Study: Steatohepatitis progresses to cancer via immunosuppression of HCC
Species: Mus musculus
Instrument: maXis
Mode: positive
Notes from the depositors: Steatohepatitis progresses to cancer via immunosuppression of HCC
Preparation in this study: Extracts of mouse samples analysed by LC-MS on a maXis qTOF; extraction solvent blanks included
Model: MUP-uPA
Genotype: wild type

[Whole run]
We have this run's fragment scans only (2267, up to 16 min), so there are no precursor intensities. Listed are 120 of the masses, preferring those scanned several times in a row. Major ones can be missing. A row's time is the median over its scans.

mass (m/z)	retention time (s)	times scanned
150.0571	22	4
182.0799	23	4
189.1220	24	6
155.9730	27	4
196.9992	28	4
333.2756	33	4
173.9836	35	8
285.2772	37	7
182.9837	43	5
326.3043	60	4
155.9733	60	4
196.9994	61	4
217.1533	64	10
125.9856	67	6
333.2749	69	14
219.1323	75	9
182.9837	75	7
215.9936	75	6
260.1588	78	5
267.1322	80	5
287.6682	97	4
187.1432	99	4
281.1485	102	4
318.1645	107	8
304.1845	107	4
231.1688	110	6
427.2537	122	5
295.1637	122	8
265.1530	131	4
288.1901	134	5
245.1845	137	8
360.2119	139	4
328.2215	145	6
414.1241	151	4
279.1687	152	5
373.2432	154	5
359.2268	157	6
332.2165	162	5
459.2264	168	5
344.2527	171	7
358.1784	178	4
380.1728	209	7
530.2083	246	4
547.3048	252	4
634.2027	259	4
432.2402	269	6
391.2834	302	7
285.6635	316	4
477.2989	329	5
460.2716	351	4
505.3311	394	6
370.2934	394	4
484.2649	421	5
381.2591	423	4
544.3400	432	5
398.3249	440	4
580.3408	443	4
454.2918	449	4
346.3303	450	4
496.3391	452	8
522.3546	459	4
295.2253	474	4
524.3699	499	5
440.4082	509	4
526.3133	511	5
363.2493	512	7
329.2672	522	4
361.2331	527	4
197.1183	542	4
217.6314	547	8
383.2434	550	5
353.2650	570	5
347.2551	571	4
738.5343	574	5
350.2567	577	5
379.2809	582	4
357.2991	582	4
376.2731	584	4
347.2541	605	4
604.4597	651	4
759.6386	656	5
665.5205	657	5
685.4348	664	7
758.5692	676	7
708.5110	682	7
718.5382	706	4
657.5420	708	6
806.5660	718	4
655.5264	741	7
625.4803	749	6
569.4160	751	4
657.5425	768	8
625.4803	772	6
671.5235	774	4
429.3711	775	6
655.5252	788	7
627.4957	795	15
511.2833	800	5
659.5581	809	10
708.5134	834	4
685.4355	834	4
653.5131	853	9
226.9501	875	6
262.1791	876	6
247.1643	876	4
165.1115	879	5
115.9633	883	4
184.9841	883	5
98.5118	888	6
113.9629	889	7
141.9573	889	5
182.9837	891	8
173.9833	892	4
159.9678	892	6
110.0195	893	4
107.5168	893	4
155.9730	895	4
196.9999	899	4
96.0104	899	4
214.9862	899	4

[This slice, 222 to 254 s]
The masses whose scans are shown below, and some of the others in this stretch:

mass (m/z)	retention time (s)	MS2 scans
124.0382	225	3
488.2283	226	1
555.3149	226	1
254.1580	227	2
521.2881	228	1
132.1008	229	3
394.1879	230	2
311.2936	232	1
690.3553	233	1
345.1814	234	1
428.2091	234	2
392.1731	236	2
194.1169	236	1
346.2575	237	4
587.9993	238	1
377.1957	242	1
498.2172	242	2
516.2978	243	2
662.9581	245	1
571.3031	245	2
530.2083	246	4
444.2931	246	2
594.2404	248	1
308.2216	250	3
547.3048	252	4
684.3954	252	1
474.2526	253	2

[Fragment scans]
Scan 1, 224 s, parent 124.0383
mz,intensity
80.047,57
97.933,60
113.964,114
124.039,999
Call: The ion is C6H6NO2+. A better scan would help confirm this.

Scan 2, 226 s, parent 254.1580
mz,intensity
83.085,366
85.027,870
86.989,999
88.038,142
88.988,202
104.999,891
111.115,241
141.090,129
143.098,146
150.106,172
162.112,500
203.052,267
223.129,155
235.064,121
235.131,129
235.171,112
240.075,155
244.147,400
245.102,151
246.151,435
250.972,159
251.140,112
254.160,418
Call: Fragments with one fitting formula: 111.115 C8H15+, 83.085 C6H11+. No formula scored well. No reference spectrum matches.

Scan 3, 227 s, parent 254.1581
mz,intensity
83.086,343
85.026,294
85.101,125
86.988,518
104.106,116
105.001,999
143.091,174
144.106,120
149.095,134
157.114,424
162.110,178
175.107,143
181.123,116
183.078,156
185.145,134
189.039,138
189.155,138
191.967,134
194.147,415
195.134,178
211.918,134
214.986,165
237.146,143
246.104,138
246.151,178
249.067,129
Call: Fragments with one fitting formula: 104.106 C5H14NO+, 85.101 C6H13+, 83.086 C6H11+. No formula scored well. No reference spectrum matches.

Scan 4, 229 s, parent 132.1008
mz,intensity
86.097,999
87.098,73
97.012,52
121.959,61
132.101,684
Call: Likely Leucine, CC(C)CC(N)C(=O)O or a close isomer (C6H13NO2, [M+H]+). Confidence 0.71. Class: Carboxylic acids and derivatives.
Peaks:
- 86.097 C5H12N+ (loss of CH2O2)
- 132.101 precursor

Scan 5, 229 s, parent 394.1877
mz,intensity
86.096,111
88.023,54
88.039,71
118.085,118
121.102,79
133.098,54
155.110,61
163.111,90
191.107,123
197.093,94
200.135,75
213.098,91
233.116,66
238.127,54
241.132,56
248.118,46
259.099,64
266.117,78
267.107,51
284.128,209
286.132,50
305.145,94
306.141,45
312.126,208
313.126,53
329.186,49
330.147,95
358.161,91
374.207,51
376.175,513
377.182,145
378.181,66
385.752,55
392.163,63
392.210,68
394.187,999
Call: Mass differences fit H2O to 376.175, C8H13NO5 to 191.107. Fragments with one fitting formula: 121.102 C9H13+, 118.085 C5H12NO2+, 88.039 C3H6NO2+, 86.096 C5H12N+. No formula scored well. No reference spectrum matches.

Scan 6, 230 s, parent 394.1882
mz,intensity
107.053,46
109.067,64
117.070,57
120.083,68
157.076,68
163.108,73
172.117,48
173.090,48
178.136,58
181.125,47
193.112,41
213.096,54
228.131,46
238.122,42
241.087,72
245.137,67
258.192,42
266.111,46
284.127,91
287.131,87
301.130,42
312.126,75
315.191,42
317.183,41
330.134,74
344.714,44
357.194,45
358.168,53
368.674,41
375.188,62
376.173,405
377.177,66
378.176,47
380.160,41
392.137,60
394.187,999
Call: Mass differences fit 2 H2O to 358.168. Fragments with one fitting formula: 117.070 C9H9+. No formula scored well. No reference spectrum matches.

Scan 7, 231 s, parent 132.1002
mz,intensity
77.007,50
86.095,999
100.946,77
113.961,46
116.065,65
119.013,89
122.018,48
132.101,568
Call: Likely formula C6H13NO2 ([M+H]+, ion C6H14NO2+). Confidence 0.84.
Candidates for C6H13NO2 [M+H]+, with the chance of each:
- 16% Isoleucine, CCC(C)C(N)C(=O)O
- 5% Leucine, CC(C)CC(N)C(=O)O
- 79% not listed
Peaks:
- 86.095 C5H12N+ (loss of CH2O2)
- 132.101 precursor

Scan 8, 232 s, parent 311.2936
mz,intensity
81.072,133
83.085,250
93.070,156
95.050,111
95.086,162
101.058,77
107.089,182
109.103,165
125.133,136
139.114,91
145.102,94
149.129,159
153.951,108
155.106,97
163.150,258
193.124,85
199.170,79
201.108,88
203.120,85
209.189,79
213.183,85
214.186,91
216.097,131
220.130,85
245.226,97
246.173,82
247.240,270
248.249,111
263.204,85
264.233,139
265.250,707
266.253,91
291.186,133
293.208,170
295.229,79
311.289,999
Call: Likely formula C20H38O2 ([M+H]+, ion C20H39O2+).

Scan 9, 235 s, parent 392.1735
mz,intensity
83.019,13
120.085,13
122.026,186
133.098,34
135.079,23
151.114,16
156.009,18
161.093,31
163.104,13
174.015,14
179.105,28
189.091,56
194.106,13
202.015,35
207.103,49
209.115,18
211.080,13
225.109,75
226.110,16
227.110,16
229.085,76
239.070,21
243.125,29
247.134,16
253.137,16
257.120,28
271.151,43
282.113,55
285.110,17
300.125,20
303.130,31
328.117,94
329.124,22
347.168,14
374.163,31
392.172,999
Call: Mass differences fit H2O to 374.163, C8H13NO5 to 189.091. No formula scored well. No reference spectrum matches.

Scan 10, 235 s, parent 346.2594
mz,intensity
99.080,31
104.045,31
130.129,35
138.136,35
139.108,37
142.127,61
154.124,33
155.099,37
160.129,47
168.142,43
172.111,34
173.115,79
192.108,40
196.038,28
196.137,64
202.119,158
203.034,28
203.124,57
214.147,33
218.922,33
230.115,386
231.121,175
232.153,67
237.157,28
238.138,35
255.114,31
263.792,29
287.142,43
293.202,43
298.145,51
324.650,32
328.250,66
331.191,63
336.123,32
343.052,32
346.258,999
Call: Mass differences fit H2O to 328.250. Tentative formulas, best first: C18H36NO5+ 0.75. Top candidate: [M+H]+ of C18H35NO5. Under C18H36NO5+: assigned ions: 328.250 C18H34NO4+, 232.153 C11H22NO4+, 231.121 C11H19O5+, 173.115 C9H17O3+, 172.111 C12H14N+, 99.080 C6H11O+. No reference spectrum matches.

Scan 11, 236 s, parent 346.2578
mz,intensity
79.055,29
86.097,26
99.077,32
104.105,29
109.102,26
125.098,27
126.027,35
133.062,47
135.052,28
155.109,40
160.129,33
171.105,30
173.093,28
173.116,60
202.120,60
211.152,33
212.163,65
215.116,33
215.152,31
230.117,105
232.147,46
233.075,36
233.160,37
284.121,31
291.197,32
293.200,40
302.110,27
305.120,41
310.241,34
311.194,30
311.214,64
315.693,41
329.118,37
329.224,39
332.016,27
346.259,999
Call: Ion formula probably C18H36NO5+. This spectrum alone may not be enough to confirm it.

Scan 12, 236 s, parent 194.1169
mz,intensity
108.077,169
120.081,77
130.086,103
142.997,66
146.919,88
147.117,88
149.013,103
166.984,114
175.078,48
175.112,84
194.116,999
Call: Ion formula probably C11H16NO2+.

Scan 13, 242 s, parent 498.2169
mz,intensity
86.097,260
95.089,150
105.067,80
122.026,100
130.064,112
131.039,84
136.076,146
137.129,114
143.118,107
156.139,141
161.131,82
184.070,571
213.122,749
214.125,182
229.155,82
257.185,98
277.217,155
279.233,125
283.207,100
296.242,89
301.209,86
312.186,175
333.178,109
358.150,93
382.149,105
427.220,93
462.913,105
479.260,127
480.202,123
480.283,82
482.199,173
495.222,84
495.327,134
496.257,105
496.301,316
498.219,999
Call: Mass differences fit H2O to 480.202. Fragments with one fitting formula: 156.139 C9H18NO+, 86.097 C5H12N+. No formula scored well. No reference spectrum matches.

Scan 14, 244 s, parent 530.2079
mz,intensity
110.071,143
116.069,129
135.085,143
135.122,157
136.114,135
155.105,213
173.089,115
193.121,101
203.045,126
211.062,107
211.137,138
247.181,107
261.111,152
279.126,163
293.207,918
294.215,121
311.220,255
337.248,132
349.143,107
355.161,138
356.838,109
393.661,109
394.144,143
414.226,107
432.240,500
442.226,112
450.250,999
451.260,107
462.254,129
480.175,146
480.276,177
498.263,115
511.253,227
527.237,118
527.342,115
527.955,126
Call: Mass differences fit SO3 to 450.250. Fragments with one fitting formula: 116.069 C5H10NO2+. No formula scored well. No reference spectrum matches.

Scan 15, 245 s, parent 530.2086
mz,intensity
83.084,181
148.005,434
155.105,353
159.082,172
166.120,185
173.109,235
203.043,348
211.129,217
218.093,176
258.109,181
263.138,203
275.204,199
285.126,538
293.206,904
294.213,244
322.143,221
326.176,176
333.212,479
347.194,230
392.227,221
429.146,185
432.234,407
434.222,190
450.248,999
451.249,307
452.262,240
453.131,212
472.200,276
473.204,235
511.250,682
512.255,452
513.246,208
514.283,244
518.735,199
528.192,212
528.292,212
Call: Mass differences fit H3PO4 to 432.234. Fragments with one fitting formula: 83.084 C6H11+. No formula scored well. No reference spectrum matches.

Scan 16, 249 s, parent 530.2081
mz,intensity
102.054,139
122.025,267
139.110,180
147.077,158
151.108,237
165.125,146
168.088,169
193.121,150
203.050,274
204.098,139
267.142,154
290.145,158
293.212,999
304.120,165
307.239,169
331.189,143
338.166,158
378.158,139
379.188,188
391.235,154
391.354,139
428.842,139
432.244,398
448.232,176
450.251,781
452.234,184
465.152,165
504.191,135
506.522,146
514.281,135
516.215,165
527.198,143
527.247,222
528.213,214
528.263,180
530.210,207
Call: Mass differences fit SO3 to 450.251. Fragments with one fitting formula: 102.054 C4H8NO2+. No formula scored well. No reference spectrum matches.

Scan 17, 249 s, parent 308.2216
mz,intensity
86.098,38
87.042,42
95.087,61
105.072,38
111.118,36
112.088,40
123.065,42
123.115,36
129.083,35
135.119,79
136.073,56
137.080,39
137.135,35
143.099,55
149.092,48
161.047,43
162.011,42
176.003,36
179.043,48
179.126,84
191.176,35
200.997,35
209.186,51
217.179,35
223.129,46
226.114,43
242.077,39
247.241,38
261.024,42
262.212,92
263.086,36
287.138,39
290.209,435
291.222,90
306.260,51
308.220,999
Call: Ion formula probably C18H30NO3+.

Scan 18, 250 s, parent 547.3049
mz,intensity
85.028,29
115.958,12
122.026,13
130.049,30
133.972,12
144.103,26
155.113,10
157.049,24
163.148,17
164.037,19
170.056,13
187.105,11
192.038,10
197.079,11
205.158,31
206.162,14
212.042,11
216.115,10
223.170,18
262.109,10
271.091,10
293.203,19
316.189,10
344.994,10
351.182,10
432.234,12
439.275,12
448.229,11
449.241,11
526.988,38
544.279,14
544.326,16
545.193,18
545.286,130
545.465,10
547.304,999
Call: Fragments with one fitting formula: 163.148 C12H19+, 85.028 C4H5O2+. No formula scored well. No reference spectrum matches.

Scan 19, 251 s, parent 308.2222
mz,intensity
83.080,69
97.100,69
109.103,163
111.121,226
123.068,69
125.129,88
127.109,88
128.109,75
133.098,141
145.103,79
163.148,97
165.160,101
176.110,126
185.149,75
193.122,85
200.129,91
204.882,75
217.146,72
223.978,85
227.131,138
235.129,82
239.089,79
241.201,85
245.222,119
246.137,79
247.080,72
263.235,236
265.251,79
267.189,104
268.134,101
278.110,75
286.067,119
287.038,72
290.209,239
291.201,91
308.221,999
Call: Ion formula probably C18H30NO3+.

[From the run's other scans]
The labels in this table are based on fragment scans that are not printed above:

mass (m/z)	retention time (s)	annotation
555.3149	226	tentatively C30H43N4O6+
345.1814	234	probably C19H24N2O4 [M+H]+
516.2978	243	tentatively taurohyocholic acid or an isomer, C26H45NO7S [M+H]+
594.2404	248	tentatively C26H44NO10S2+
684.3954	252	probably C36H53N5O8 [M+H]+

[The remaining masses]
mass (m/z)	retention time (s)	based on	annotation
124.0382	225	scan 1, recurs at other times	probably C6H6NO2+ (perhaps background, or a peak's tail)
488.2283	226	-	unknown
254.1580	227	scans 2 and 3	unknown
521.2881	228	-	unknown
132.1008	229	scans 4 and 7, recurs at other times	likely Leucine or an isomer, C6H13NO2 [M+H]+ (perhaps background, or a peak's tail)
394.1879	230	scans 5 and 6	unknown
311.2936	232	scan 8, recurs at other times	probably C20H38O2 [M+H]+ (perhaps background, or a peak's tail)
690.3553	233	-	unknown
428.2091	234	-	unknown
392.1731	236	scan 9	unknown
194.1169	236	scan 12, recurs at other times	tentatively C11H16NO2+ (perhaps background, or a peak's tail)
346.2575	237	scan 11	tentatively C18H36NO5+
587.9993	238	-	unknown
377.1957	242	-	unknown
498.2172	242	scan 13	unknown
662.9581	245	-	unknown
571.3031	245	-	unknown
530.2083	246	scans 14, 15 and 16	unknown
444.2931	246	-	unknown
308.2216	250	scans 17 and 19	tentatively C18H30NO3+
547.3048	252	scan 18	unknown
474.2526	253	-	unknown